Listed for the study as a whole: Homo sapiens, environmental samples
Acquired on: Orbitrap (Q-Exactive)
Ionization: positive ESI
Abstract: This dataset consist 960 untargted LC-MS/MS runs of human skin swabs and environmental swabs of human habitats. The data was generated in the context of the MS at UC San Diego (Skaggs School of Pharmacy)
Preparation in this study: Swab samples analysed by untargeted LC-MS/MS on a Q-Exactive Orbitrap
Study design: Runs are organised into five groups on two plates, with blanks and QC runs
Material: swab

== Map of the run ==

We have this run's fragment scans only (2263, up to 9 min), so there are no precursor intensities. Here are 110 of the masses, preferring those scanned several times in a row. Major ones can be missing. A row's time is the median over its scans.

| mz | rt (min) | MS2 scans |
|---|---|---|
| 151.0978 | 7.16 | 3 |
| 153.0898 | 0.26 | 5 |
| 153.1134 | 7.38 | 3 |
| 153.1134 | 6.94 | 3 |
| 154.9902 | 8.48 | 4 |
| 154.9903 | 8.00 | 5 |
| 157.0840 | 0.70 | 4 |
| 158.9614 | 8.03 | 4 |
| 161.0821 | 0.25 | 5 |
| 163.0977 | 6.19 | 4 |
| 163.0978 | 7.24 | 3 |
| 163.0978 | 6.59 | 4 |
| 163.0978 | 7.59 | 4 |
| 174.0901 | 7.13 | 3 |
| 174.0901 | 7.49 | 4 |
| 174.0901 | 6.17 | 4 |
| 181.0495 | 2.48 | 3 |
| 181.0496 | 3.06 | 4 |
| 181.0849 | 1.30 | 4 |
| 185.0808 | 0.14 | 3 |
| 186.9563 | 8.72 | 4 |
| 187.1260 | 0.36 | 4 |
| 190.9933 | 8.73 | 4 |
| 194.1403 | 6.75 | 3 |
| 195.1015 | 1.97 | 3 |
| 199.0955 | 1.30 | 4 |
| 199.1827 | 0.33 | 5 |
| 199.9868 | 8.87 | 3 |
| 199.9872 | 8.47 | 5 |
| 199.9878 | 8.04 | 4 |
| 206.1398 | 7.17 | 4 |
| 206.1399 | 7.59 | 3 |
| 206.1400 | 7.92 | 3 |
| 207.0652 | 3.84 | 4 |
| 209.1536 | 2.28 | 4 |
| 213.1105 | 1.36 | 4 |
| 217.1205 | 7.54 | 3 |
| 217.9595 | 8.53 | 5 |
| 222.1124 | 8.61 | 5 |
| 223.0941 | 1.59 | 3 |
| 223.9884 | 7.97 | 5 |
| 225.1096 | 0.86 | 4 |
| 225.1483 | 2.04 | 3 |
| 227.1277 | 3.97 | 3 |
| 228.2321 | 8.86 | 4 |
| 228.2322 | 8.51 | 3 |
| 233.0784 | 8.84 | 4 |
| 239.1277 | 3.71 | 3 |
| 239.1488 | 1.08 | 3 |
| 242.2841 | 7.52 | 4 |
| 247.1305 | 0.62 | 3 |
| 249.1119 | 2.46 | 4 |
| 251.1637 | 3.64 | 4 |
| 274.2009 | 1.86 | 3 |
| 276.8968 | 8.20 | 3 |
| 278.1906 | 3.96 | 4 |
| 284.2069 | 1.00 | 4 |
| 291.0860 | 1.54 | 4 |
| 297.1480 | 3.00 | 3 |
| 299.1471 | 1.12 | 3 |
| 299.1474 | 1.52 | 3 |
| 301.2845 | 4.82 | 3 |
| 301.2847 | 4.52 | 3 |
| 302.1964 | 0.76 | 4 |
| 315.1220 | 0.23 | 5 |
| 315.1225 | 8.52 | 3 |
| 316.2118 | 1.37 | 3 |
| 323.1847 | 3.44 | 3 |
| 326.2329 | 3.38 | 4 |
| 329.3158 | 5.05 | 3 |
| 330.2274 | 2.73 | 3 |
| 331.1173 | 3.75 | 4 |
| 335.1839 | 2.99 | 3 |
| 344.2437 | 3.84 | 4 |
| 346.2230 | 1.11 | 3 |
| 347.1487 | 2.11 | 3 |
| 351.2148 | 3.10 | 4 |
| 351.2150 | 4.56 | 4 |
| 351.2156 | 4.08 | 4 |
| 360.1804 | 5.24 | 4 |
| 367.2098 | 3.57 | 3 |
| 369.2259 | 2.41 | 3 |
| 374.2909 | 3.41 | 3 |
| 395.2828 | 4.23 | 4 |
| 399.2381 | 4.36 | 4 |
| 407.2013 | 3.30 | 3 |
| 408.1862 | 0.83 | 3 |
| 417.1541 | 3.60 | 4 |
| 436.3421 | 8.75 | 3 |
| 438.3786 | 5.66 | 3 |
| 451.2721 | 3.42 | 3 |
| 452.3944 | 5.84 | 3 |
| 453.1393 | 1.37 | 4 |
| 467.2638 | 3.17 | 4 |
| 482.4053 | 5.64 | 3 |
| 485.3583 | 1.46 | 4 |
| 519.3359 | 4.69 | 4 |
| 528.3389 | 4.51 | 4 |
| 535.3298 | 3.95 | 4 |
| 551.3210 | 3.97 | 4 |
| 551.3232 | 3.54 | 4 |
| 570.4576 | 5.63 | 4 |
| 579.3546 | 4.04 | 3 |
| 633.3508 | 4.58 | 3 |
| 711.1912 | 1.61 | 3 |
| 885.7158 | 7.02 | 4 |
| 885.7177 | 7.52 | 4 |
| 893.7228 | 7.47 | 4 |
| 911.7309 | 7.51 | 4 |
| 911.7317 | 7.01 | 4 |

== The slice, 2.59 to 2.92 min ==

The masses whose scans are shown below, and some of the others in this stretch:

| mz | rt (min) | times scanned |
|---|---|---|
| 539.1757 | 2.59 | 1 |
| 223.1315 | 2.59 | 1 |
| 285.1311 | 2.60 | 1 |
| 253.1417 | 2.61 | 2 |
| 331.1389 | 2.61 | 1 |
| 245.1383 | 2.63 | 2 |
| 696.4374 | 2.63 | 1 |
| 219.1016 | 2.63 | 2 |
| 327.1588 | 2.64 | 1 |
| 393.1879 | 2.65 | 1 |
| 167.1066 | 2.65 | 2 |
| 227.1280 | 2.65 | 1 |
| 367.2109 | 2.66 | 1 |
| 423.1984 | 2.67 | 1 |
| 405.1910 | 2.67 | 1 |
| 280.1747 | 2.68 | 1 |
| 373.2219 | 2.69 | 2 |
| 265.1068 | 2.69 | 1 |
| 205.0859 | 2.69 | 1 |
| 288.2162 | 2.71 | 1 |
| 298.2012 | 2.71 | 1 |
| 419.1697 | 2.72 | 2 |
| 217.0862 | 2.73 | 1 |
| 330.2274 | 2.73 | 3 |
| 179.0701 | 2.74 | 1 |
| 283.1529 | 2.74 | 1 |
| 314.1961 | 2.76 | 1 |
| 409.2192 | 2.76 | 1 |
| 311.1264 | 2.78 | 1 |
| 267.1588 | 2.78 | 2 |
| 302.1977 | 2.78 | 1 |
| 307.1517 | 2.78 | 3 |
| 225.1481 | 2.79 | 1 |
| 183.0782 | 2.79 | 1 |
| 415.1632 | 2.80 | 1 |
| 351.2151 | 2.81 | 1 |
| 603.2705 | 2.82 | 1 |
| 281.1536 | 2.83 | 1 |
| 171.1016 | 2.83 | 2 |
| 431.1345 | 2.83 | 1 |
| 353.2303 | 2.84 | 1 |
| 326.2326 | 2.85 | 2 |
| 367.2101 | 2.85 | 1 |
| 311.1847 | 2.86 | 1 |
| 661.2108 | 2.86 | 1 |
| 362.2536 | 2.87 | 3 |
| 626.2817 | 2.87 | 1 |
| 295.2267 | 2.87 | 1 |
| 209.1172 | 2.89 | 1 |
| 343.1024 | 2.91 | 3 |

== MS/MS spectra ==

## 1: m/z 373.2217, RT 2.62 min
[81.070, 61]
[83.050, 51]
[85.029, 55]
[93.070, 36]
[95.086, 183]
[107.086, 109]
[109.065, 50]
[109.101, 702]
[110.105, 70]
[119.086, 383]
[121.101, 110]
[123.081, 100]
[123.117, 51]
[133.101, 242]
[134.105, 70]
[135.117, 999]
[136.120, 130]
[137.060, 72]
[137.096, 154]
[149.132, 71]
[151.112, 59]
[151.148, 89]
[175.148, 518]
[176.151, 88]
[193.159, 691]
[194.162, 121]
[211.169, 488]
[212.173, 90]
Ion C19H33O7+, likely [M+H]+ of C19H32O7; structure open. Confidence 0.98. Likely class: Fatty Acyls.
Annotated peaks:
- 81.070 C6H9+
- 83.050 C5H7O+
- 85.029 C4H5O2+
- 95.086 C7H11+
- 107.086 C8H11+
- 109.065 C7H9O+
- 109.101 C8H13+
- 119.086 C9H11+
- 121.101 C9H13+
- 123.117 C9H15+
- 133.101 C10H13+
- 135.117 C10H15+
- 137.060 C8H9O2+
- 137.096 C9H13O+
- 149.132 C11H17+
- 151.112 C10H15O+
- 151.148 C11H19+
- 175.148 C13H19+ loss of C6H14O7
- 193.159 C13H21O+ loss of C6H12O6
- 211.169 C13H23O2+ loss of C6H10O5
Structure candidates for C19H32O7 [M+H]+, most likely first:
- CC1=CC(=O)CC(C)(C)C1CCC(C)OC1OC(CO)C(O)C(O)C1O, p=0.12
- not listed, p=0.88

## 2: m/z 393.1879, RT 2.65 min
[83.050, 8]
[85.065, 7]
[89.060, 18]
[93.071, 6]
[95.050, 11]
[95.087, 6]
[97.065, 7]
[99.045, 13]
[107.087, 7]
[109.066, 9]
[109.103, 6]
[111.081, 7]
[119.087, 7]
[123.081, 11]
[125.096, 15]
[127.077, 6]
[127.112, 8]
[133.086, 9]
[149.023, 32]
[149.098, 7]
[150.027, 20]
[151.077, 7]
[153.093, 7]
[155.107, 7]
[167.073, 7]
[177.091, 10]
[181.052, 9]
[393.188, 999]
Tentative composition C19H30NaO7+. A better scan would help confirm this. Confidence 0.79.
Annotated peaks:
- 83.050 C5H7O+
- 85.065 C5H9O+
- 89.060 C4H9O2+
- 95.050 C6H7O+
- 97.065 C6H9O+
- 99.045 C5H7O2+
- 111.081 C7H11O+
- 127.112 C8H15O+
- 133.086 C6H13O3+
- 149.023 C8H5O3+
- 155.107 C9H15O2+
- 177.091 C11H13O2+
- 393.188 C19H30NaO7+ precursor

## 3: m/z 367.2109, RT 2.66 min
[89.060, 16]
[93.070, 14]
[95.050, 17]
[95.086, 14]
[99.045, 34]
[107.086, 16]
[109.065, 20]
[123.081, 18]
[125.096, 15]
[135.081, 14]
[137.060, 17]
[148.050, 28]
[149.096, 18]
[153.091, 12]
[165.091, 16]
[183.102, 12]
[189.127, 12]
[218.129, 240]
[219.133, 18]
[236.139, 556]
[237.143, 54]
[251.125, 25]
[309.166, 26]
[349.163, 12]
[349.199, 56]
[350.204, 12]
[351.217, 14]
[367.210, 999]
[M+Na]+ of C18H32O6; a weak lead is delta14-9-PhytoF, CCC(O)C=CC(O)C1CC(O)C(CCCCCCCC(=O)O)O1 or something close to it. Confidence 0.56.
Annotated peaks:
- 99.045 C5H7O2+
- 251.125 C12H20NaO4+ loss of C6H12O2
- 349.199 C18H30NaO5+ loss of H2O
- 367.210 C18H32NaO6+ precursor
Structure candidates for C18H32O6 [M+Na]+, most likely first:
- delta14-9-PhytoF, CCC(O)C=CC(O)C1CC(O)C(CCCCCCCC(=O)O)O1, p=0.14
- delta10-13-PhytoF, CCC1OC(C(O)C=CC(O)CCCCCCCC(=O)O)CC1O, p=0.06
- delta14-10-PhytoF, CCC(O)C=CC1OC(C(O)CCCCCCCC(=O)O)CC1O, p=0.06
- FA 18:2+4O, CCC(O)C1CC(O)C(C=CC(O)CCCCCCCC(=O)O)O1, p=0.06
- CCC(O)C1CC(O)C(CC=CCC(O)CCCCCC(=O)O)O1, p=0.05
- not listed, p=0.63

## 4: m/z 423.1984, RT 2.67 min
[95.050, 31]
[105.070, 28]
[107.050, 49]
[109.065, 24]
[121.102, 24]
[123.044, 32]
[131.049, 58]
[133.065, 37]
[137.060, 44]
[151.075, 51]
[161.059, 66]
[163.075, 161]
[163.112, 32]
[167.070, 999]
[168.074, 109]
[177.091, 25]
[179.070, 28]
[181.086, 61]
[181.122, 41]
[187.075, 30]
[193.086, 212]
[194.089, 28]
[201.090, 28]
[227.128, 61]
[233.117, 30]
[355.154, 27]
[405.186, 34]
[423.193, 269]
Tentatively 5,5'-Dimethoxysecoisolariciresinol, COc1cc(CC(CO)C(CO)Cc2cc(OC)c(O)c(OC)c2)cc(OC)c1O (C22H30O8, [M+H]+). Confidence 0.55. Likely class: Dibenzylbutane lignans.
Annotated peaks:
- 107.050 C7H7O+
- 131.049 C9H7O+
- 137.060 C8H9O2+
- 151.075 C9H11O2+
- 161.059 C10H9O2+
- 163.075 C10H11O2+
- 167.070 C9H11O3+
- 181.086 C10H13O3+
- 181.122 C11H17O2+
- 193.086 C11H13O3+
- 227.128 C12H19O4+ loss of C10H12O4
Structure candidates for C22H30O8 [M+H]+, most likely first:
- 5,5'-Dimethoxysecoisolariciresinol, COc1cc(CC(CO)C(CO)Cc2cc(OC)c(O)c(OC)c2)cc(OC)c1O, p=0.55
- COc1cc(CC(O)C(O)CC(O)CCc2cc(OC)c(O)c(OC)c2)ccc1O, p=0.04
- not listed, p=0.41

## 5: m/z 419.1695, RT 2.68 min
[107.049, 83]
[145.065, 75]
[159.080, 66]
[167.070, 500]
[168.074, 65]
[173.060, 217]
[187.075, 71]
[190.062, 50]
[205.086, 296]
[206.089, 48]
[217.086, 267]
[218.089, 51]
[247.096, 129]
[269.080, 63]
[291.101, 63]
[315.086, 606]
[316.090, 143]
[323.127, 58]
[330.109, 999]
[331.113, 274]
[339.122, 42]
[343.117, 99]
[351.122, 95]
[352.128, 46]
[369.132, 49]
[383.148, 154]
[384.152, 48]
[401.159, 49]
Likely syringaresinol, COc1cc(C2OCC3C(c4cc(OC)c(O)c(OC)c4)OCC23)cc(OC)c1O or a close isomer (C22H26O8, [M+H]+). Confidence 0.80.
Annotated peaks:
- 107.049 C7H7O+
- 145.065 C10H9O+
- 159.080 C11H11O+
- 167.070 C9H11O3+
- 173.060 C11H9O2+
- 187.075 C12H11O2+
- 205.086 C12H13O3+
- 217.086 C13H13O3+
- 247.096 C14H15O4+ loss of C8H12O4
- 269.080 C16H13O4+ loss of C6H14O4
- 291.101 C19H15O3+
- 315.086 C17H15O6+ loss of C5H12O2
- 323.127 C20H19O4+
- 330.109 C18H18O6+•
- 339.122 C20H19O5+
- 343.117 C19H19O6+ loss of C3H8O2
- 351.122 C21H19O5+
- 369.132 C21H21O6+
- 383.148 C22H23O6+ loss of 2 H2O
- 401.159 C22H25O7+ loss of H2O
Structure candidates for C22H26O8 [M+H]+, most likely first:
- syringaresinol, COc1cc(C2OCC3C(c4cc(OC)c(O)c(OC)c4)OCC23)cc(OC)c1O, p=0.44
- not listed, p=0.56

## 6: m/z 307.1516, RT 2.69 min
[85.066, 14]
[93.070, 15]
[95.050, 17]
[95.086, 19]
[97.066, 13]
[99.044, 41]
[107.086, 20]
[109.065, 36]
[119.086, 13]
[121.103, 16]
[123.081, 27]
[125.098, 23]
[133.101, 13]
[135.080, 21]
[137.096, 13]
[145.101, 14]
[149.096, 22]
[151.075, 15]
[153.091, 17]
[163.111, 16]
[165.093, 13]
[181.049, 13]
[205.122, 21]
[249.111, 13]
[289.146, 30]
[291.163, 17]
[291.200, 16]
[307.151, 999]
Ion C15H24NaO5+, likely [M+Na]+ of C15H24O5; structure open. Confidence 0.88.
Annotated peaks:
- 93.070 C7H9+
- 95.050 C6H7O+
- 95.086 C7H11+
- 99.044 C5H7O2+
- 107.086 C8H11+
- 109.065 C7H9O+ loss of C8H15NaO4
- 119.086 C9H11+ loss of C6H13NaO5
- 133.101 C10H13+ loss of C5H11NaO5
- 137.096 C9H13O+ loss of C6H11NaO4
- 145.101 C11H13+
- 149.096 C10H13O+ loss of C5H11NaO4
- 151.075 C9H11O2+ loss of C6H13NaO3
- 153.091 C9H13O2+ loss of C6H11NaO3
- 163.111 C11H15O+ loss of C4H9NaO4
- 181.049 C9H9O4+
- 205.122 C13H17O2+
- 249.111 C12H18NaO4+ loss of C3H6O
- 307.151 C15H24NaO5+ precursor

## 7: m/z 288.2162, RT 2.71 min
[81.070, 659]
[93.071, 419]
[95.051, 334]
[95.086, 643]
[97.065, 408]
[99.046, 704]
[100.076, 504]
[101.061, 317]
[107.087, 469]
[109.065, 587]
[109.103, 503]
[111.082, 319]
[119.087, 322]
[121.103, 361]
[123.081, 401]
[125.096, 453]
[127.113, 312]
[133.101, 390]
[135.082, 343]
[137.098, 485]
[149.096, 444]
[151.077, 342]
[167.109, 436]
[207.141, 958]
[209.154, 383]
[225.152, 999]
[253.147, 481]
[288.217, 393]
The ion is C15H30NO4+. A better scan would help confirm this. Much of the strong signal is not assigned to this ion.

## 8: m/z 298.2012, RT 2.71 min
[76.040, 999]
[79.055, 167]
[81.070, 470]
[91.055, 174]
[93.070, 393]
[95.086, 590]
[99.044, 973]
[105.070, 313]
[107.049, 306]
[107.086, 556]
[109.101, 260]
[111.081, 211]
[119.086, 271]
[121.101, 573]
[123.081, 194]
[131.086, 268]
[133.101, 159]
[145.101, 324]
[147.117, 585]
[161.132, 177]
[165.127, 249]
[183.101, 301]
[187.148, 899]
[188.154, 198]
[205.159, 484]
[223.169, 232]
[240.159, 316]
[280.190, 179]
A weak lead: FA 14:2;O amide of glycine, C16H27NO4, [M+H]+. Confidence 0.55.
Annotated peaks:
- 76.040 C2H6NO2+
- 79.055 C6H7+
- 81.070 C6H9+
- 91.055 C7H7+
- 93.070 C7H9+
- 95.086 C7H11+
- 99.044 C5H7O2+ loss of C11H21NO2
- 105.070 C8H9+ loss of C8H19NO4
- 107.049 C7H7O+ loss of C9H21NO3
- 107.086 C8H11+ loss of C8H17NO4
- 109.101 C8H13+ loss of C8H15NO4
- 111.081 C7H11O+ loss of C9H17NO3
- 119.086 C9H11+ loss of C7H17NO4
- 121.101 C9H13+ loss of C7H15NO4
- 131.086 C10H11+
- 133.101 C10H13+ loss of C6H15NO4
- 145.101 C11H13+
- 147.117 C11H15+ loss of C5H13NO4
- 161.132 C12H17+ loss of C4H11NO4
- 165.127 C11H17O+ loss of C5H11NO3
- 183.101 C10H15O3+ loss of C6H13NO
- 187.148 C14H19+
- 205.159 C14H21O+ loss of C2H7NO3
- 223.169 C14H23O2+ loss of C2H5NO2
- 240.159 C13H22NO3+ loss of C3H6O
- 280.190 C16H26NO3+ loss of H2O

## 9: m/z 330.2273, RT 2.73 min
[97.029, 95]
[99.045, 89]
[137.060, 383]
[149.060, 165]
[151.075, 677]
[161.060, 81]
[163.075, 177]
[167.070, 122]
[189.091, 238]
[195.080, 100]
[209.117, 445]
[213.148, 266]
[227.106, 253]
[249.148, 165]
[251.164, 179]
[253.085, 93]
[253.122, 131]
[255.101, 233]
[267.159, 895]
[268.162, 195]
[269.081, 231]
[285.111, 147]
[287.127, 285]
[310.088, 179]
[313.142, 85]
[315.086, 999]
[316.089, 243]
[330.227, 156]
Ion C17H32NO5+, likely [M+NH4]+ of C17H28O5; structure open.

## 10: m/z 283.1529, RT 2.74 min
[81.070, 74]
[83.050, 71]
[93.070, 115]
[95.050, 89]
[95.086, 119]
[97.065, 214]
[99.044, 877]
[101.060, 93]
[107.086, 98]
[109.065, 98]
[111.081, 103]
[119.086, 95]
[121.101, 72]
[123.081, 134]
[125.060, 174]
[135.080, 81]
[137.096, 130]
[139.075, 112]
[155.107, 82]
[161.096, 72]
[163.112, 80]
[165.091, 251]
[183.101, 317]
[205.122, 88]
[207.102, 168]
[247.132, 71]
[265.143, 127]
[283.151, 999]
Ranked ion formulas (unconfirmed): C15H23O5+, score 0.87. If C15H23O5+: fragments: 265.143 C15H21O4+, 247.132 C15H19O3+, 207.102 C12H15O3+, 205.122 C13H17O2+, 183.101 C10H15O3+, 165.091 C10H13O2+, 163.112 C11H15O+, 161.096 C11H13O+, 155.107 C9H15O2+, 139.075 C8H11O2+, 137.096 C9H13O+, 125.060 C7H9O2+, 121.101 C9H13+, 119.086 C9H11+, 111.081 C7H11O+, 109.065 C7H9O+, 107.086 C8H11+, 101.060 C5H9O2+, 99.044 C5H7O2+, 97.065 C6H9O+, 95.086 C7H11+, 95.050 C6H7O+, 93.070 C7H9+, 83.050 C5H7O+, 81.070 C6H9+. Losses from the precursor: H2O to 265.143, C6H10O4 to 137.096.

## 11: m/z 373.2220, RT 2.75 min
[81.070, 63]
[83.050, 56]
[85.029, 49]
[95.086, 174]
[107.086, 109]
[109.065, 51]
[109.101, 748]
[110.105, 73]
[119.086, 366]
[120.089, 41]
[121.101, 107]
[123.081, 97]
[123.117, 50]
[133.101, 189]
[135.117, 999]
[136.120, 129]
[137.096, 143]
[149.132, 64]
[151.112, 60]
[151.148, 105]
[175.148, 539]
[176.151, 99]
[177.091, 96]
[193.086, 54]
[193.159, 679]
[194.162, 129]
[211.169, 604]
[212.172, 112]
Ion C19H33O7+, likely [M+H]+ of C19H32O7; structure open. Confidence 0.98. Likely class: Fatty Acyls.
Annotated peaks:
- 81.070 C6H9+
- 83.050 C5H7O+
- 85.029 C4H5O2+
- 95.086 C7H11+
- 107.086 C8H11+
- 109.065 C7H9O+
- 109.101 C8H13+
- 119.086 C9H11+
- 121.101 C9H13+
- 123.117 C9H15+
- 133.101 C10H13+
- 135.117 C10H15+
- 137.096 C9H13O+
- 149.132 C11H17+
- 151.112 C10H15O+
- 151.148 C11H19+
- 175.148 C13H19+ loss of C6H14O7
- 177.091 C11H13O2+
- 193.086 C11H13O3+
- 193.159 C13H21O+ loss of C6H12O6
- 211.169 C13H23O2+ loss of C6H10O5
Structure candidates for C19H32O7 [M+H]+, most likely first:
- CC1=CC(=O)CC(C)(C)C1CCC(C)OC1OC(CO)C(O)C(O)C1O, p=0.12
- not listed, p=0.88

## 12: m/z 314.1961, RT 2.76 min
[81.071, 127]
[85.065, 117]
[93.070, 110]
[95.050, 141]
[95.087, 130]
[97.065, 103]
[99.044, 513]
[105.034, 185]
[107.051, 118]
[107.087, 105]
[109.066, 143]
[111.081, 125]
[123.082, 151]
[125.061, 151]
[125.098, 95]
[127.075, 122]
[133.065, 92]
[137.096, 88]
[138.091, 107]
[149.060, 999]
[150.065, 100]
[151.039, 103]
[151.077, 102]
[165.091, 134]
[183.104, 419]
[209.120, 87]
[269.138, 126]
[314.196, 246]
Tentative composition C16H28NO5+. Confidence 0.81.
Annotated peaks:
- 81.071 C6H9+
- 85.065 C5H9O+
- 93.070 C7H9+
- 95.050 C6H7O+
- 97.065 C6H9O+
- 99.044 C5H7O2+
- 105.034 C7H5O+
- 111.081 C7H11O+
- 127.075 C7H11O2+ loss of C9H17NO3
- 133.065 C9H9O+
- 137.096 C9H13O+ loss of C7H15NO4
- 138.091 C8H12NO+ loss of C8H16O4
- 149.060 C9H9O2+
- 151.039 C8H7O3+
- 165.091 C10H13O2+ loss of C6H15NO3
- 183.104 C13H13N+•
- 269.138 C14H21O5+ loss of C2H7N
- 314.196 C16H28NO5+ precursor

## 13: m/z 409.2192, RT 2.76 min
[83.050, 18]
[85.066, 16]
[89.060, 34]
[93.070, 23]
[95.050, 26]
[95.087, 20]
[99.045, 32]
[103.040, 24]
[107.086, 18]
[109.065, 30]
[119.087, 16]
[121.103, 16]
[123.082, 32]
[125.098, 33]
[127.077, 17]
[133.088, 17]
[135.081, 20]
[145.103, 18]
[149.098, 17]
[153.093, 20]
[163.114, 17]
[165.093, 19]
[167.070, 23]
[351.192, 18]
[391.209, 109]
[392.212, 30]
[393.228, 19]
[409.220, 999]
Ion C20H34NaO7+, likely [M+Na]+ of C20H34O7; structure open.

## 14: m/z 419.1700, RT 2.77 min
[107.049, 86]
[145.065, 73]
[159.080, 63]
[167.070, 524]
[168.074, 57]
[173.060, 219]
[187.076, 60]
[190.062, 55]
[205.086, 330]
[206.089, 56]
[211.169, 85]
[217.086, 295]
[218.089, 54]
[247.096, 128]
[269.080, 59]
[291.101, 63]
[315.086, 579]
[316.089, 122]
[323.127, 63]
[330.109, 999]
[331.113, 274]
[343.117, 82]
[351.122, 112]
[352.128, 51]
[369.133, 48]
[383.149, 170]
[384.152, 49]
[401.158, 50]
Likely syringaresinol, COc1cc(C2OCC3C(c4cc(OC)c(O)c(OC)c4)OCC23)cc(OC)c1O or a close isomer (C22H26O8, [M+H]+). Confidence 0.79.
Annotated peaks:
- 107.049 C7H7O+
- 145.065 C10H9O+
- 159.080 C11H11O+
- 167.070 C9H11O3+
- 173.060 C11H9O2+
- 187.076 C12H11O2+
- 205.086 C12H13O3+
- 217.086 C13H13O3+
- 247.096 C14H15O4+ loss of C8H12O4
- 269.080 C16H13O4+ loss of C6H14O4
- 291.101 C19H15O3+
- 315.086 C17H15O6+ loss of C5H12O2
- 323.127 C20H19O4+
- 330.109 C18H18O6+•
- 343.117 C19H19O6+ loss of C3H8O2
- 351.122 C21H19O5+
- 369.133 C21H21O6+
- 383.149 C22H23O6+ loss of 2 H2O
- 401.158 C22H25O7+ loss of H2O
Structure candidates for C22H26O8 [M+H]+, most likely first:
- syringaresinol, COc1cc(C2OCC3C(c4cc(OC)c(O)c(OC)c4)OCC23)cc(OC)c1O, p=0.44
- not listed, p=0.56

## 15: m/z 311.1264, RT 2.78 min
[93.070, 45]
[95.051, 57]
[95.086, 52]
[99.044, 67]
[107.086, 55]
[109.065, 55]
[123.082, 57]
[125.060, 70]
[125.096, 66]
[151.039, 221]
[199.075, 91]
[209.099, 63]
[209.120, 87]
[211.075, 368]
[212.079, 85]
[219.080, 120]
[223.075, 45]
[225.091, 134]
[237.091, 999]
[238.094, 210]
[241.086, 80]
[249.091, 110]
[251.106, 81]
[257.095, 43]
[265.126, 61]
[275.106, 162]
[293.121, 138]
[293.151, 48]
Tentative composition C19H19O4+. A better scan would help confirm this. Confidence 0.51.
Annotated peaks:
- 93.070 C7H9+
- 95.086 C7H11+
- 99.044 C5H7O2+
- 107.086 C8H11+
- 109.065 C7H9O+
- 125.060 C7H9O2+ loss of C12H10O2
- 151.039 C8H7O3+ loss of C11H12O
- 199.075 C13H11O2+ loss of C6H8O2
- 211.075 C14H11O2+ loss of C5H8O2
- 219.080 C16H11O+ loss of C3H8O3
- 223.075 C15H11O2+ loss of C4H8O2
- 225.091 C15H13O2+ loss of C4H6O2
- 237.091 C16H13O2+ loss of C3H6O2
- 241.086 C15H13O3+ loss of C4H6O
- 249.091 C17H13O2+ loss of C2H6O2
- 251.106 C17H15O2+ loss of C2H4O2
- 257.095 C19H13O+ loss of 3 H2O
- 275.106 C19H15O2+ loss of 2 H2O
Structure candidates for C19H18O4 [M+H]+, most likely first:
- O=C1CCc2ccc(O)c(c2)-c2cc(ccc2O)CCC2OC12, p=0.08
- O=C1C=CCCc2ccc(O)c(c2)-c2cc(ccc2O)CC1O, p=0.03
- not listed, p=0.89

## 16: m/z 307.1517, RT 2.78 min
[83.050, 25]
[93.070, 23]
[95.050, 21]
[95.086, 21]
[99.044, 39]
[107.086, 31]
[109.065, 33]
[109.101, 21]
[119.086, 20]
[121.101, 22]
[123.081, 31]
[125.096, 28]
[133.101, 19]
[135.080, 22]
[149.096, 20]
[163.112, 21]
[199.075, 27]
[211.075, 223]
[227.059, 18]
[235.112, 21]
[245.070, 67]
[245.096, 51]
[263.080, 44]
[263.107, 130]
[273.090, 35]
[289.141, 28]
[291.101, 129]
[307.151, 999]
Tentative composition C15H24NaO5+. A better scan would help confirm this.

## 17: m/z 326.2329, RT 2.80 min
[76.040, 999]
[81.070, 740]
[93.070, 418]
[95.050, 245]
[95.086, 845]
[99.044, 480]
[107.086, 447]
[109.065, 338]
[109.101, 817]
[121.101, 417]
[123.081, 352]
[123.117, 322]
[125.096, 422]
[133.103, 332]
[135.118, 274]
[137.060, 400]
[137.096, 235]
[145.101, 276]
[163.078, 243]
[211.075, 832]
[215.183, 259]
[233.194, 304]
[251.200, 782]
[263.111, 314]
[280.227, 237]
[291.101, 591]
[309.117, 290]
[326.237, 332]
Tentative composition C18H32NO4+. A better scan would help confirm this. Confidence 0.75.
Annotated peaks:
- 76.040 C2H6NO2+
- 81.070 C6H9+
- 93.070 C7H9+
- 95.050 C6H7O+
- 95.086 C7H11+
- 99.044 C5H7O2+
- 107.086 C8H11+
- 109.065 C7H9O+
- 109.101 C8H13+
- 121.101 C9H13+
- 123.117 C9H15+
- 137.060 C8H9O2+ loss of C10H23NO2
- 137.096 C9H13O+ loss of C9H19NO3
- 145.101 C11H13+
- 251.200 C16H27O2+ loss of C2H5NO2
- 280.227 C17H30NO2+ loss of CH2O2

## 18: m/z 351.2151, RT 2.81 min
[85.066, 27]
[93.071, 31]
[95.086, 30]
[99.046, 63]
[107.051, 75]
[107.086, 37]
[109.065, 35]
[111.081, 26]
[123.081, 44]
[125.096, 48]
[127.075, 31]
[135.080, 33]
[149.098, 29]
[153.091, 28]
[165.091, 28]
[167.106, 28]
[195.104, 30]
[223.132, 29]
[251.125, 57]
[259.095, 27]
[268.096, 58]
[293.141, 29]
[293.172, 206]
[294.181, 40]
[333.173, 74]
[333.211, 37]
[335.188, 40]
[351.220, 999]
Low-mass fragments fit 127.075 C7H11O2+, 111.081 C7H11O+, 109.065 C7H9O+, 107.086 C8H11+, 95.086 C7H11+.

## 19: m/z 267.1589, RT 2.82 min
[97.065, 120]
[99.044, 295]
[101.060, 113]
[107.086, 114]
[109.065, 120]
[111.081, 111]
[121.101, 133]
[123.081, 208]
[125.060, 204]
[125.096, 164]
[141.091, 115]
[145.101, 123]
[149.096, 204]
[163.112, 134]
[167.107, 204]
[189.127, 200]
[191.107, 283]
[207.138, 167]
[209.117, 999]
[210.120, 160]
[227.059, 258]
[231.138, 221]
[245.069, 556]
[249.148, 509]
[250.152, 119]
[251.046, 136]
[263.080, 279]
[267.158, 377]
Ion C15H23O4+, likely [M+H]+ of C15H22O4; structure open. Confidence 0.80.
Annotated peaks:
- 97.065 C6H9O+ loss of C9H14O3
- 99.044 C5H7O2+ loss of C10H16O2
- 101.060 C5H9O2+ loss of C10H14O2
- 107.086 C8H11+ loss of C7H12O4
- 109.065 C7H9O+ loss of C8H14O3
- 111.081 C7H11O+ loss of C8H12O3
- 121.101 C9H13+ loss of C6H10O4
- 125.060 C7H9O2+ loss of C8H14O2
- 141.091 C8H13O2+ loss of C7H10O2
- 145.101 C11H13+ loss of C4H10O4
- 149.096 C10H13O+ loss of C5H10O3
- 163.112 C11H15O+ loss of C4H8O3
- 167.107 C10H15O2+ loss of C5H8O2
- 189.127 C13H17O+ loss of C2H6O3
- 191.107 C12H15O2+ loss of C3H8O2
- 207.138 C13H19O2+ loss of C2H4O2
- 209.117 C12H17O3+ loss of C3H6O
- 231.138 C15H19O2+ loss of 2 H2O
- 249.148 C15H21O3+ loss of H2O
- 267.158 C15H23O4+ precursor

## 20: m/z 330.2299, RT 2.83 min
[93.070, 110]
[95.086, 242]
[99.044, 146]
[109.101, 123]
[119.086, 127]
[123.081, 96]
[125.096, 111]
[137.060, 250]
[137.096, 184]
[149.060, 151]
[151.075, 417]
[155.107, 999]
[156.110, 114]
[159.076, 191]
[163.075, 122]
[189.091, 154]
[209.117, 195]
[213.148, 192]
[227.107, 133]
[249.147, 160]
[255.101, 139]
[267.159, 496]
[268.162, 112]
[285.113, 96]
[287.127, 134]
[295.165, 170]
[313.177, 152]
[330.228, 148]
Low-mass fragments fit 137.096 C9H13O+, 119.086 C9H11+, 109.101 C8H13+, 99.044 C5H7O2+, 95.086 C7H11+, 93.070 C7H9+.

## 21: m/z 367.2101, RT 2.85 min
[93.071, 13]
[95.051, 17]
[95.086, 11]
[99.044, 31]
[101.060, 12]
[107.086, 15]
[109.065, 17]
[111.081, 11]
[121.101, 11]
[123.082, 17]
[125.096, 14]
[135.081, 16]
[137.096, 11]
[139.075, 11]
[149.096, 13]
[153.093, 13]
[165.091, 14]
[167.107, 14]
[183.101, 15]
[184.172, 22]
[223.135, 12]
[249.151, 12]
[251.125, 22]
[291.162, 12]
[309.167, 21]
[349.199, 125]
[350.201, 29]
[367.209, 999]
Low-mass fragments fit 149.096 C10H13O+, 137.096 C9H13O+, 121.101 C9H13+, 111.081 C7H11O+, 109.065 C7H9O+, 107.086 C8H11+, 101.060 C5H9O2+, 99.044 C5H7O2+, 95.086 C7H11+.

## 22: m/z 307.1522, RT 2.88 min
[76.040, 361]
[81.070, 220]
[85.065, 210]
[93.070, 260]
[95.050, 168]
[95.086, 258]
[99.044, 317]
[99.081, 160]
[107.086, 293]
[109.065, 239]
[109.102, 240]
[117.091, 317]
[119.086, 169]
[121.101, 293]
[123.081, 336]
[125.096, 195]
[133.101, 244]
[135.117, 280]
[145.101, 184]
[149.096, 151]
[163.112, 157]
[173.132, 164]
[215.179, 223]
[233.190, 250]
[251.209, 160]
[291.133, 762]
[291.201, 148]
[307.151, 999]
Ion C15H24NaO5+, likely [M+Na]+ of C15H24O5; structure open. A better scan would help confirm this. Confidence 0.82.
Annotated peaks:
- 81.070 C6H9+
- 85.065 C5H9O+
- 93.070 C7H9+
- 95.050 C6H7O+
- 95.086 C7H11+
- 99.044 C5H7O2+
- 99.081 C6H11O+
- 107.086 C8H11+
- 109.065 C7H9O+ loss of C8H15NaO4
- 109.102 C8H13+ loss of C7H11NaO5
- 117.091 C6H13O2+ loss of C9H11NaO3
- 119.086 C9H11+ loss of C6H13NaO5
- 121.101 C9H13+ loss of C6H11NaO5
- 133.101 C10H13+ loss of C5H11NaO5
- 135.117 C10H15+ loss of C5H9NaO5
- 145.101 C11H13+
- 149.096 C10H13O+ loss of C5H11NaO4
- 163.112 C11H15O+ loss of C4H9NaO4
- 173.132 C13H17+
- 307.151 C15H24NaO5+ precursor

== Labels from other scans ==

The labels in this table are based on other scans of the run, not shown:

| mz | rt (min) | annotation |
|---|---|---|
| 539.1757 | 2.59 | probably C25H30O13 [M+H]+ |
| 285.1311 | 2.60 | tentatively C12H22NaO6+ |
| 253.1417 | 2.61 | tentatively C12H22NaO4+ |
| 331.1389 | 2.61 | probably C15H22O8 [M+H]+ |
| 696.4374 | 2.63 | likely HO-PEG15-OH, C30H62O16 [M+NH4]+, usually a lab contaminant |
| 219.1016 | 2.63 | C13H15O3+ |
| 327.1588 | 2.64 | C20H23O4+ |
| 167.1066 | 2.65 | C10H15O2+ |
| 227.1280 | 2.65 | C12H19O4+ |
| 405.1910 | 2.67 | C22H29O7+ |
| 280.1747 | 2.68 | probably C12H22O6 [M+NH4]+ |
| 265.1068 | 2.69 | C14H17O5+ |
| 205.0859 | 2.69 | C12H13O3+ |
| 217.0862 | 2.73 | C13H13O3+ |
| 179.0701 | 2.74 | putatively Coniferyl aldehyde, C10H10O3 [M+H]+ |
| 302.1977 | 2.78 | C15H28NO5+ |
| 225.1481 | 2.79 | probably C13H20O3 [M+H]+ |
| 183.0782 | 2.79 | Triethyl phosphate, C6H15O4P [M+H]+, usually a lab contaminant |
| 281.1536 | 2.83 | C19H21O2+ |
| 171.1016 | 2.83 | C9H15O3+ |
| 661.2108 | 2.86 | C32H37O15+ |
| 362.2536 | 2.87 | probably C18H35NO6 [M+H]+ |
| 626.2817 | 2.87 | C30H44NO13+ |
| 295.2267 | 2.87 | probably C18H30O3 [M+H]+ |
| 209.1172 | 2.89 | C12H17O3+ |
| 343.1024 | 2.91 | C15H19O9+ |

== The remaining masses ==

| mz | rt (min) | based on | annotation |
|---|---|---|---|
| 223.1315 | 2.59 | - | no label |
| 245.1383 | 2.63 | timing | probably [M+H-H2O]+ of the molecule that gives 280.1747 (C12H22O6) |
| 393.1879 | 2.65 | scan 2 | tentatively C19H30NaO7+ |
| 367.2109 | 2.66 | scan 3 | tentatively delta14-9-PhytoF or an isomer, C18H32O6 [M+Na]+ |
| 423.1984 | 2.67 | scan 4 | tentatively 5,5'-Dimethoxysecoisolariciresinol, C22H30O8 [M+H]+ |
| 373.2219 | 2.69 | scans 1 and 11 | probably C19H32O7 [M+H]+ |
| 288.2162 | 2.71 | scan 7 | probably C15H30NO4+ (the spectrum may be mixed) |
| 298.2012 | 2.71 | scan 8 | tentatively FA 14:2;O amide of glycine, C16H27NO4 [M+H]+ |
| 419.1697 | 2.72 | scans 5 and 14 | likely syringaresinol or an isomer, C22H26O8 [M+H]+ |
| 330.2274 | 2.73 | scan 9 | probably C17H28O5 [M+NH4]+ |
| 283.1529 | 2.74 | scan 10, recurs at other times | no label (perhaps background, or a peak's tail) |
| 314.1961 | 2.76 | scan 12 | tentatively C16H28NO5+ |
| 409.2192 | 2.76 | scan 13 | probably C20H34O7 [M+Na]+ |
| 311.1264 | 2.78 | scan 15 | tentatively C19H19O4+ |
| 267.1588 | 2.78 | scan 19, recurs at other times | probably C15H22O4 [M+H]+ (perhaps background, or a peak's tail) |
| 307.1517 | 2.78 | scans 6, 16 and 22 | probably C15H24O5 [M+Na]+ |
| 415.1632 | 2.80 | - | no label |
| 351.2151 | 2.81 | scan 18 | no label |
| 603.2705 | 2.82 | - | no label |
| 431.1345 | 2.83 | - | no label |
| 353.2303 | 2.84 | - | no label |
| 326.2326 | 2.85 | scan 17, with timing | probably [M+H-2H2O]+ of the molecule that gives 362.2536 (C18H35NO6) |
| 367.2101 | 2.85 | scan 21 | no label |
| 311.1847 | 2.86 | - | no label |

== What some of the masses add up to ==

- At 2.68 min, 2 masses probably come from one molecule, C12H22O6: 280.1747 [M+NH4]+ and 245.1383 [M+H-H2O]+.
- At 2.87 min, 2 masses probably come from one molecule, C18H35NO6: 362.2536 [M+H]+ and 326.2326 [M+H-2H2O]+.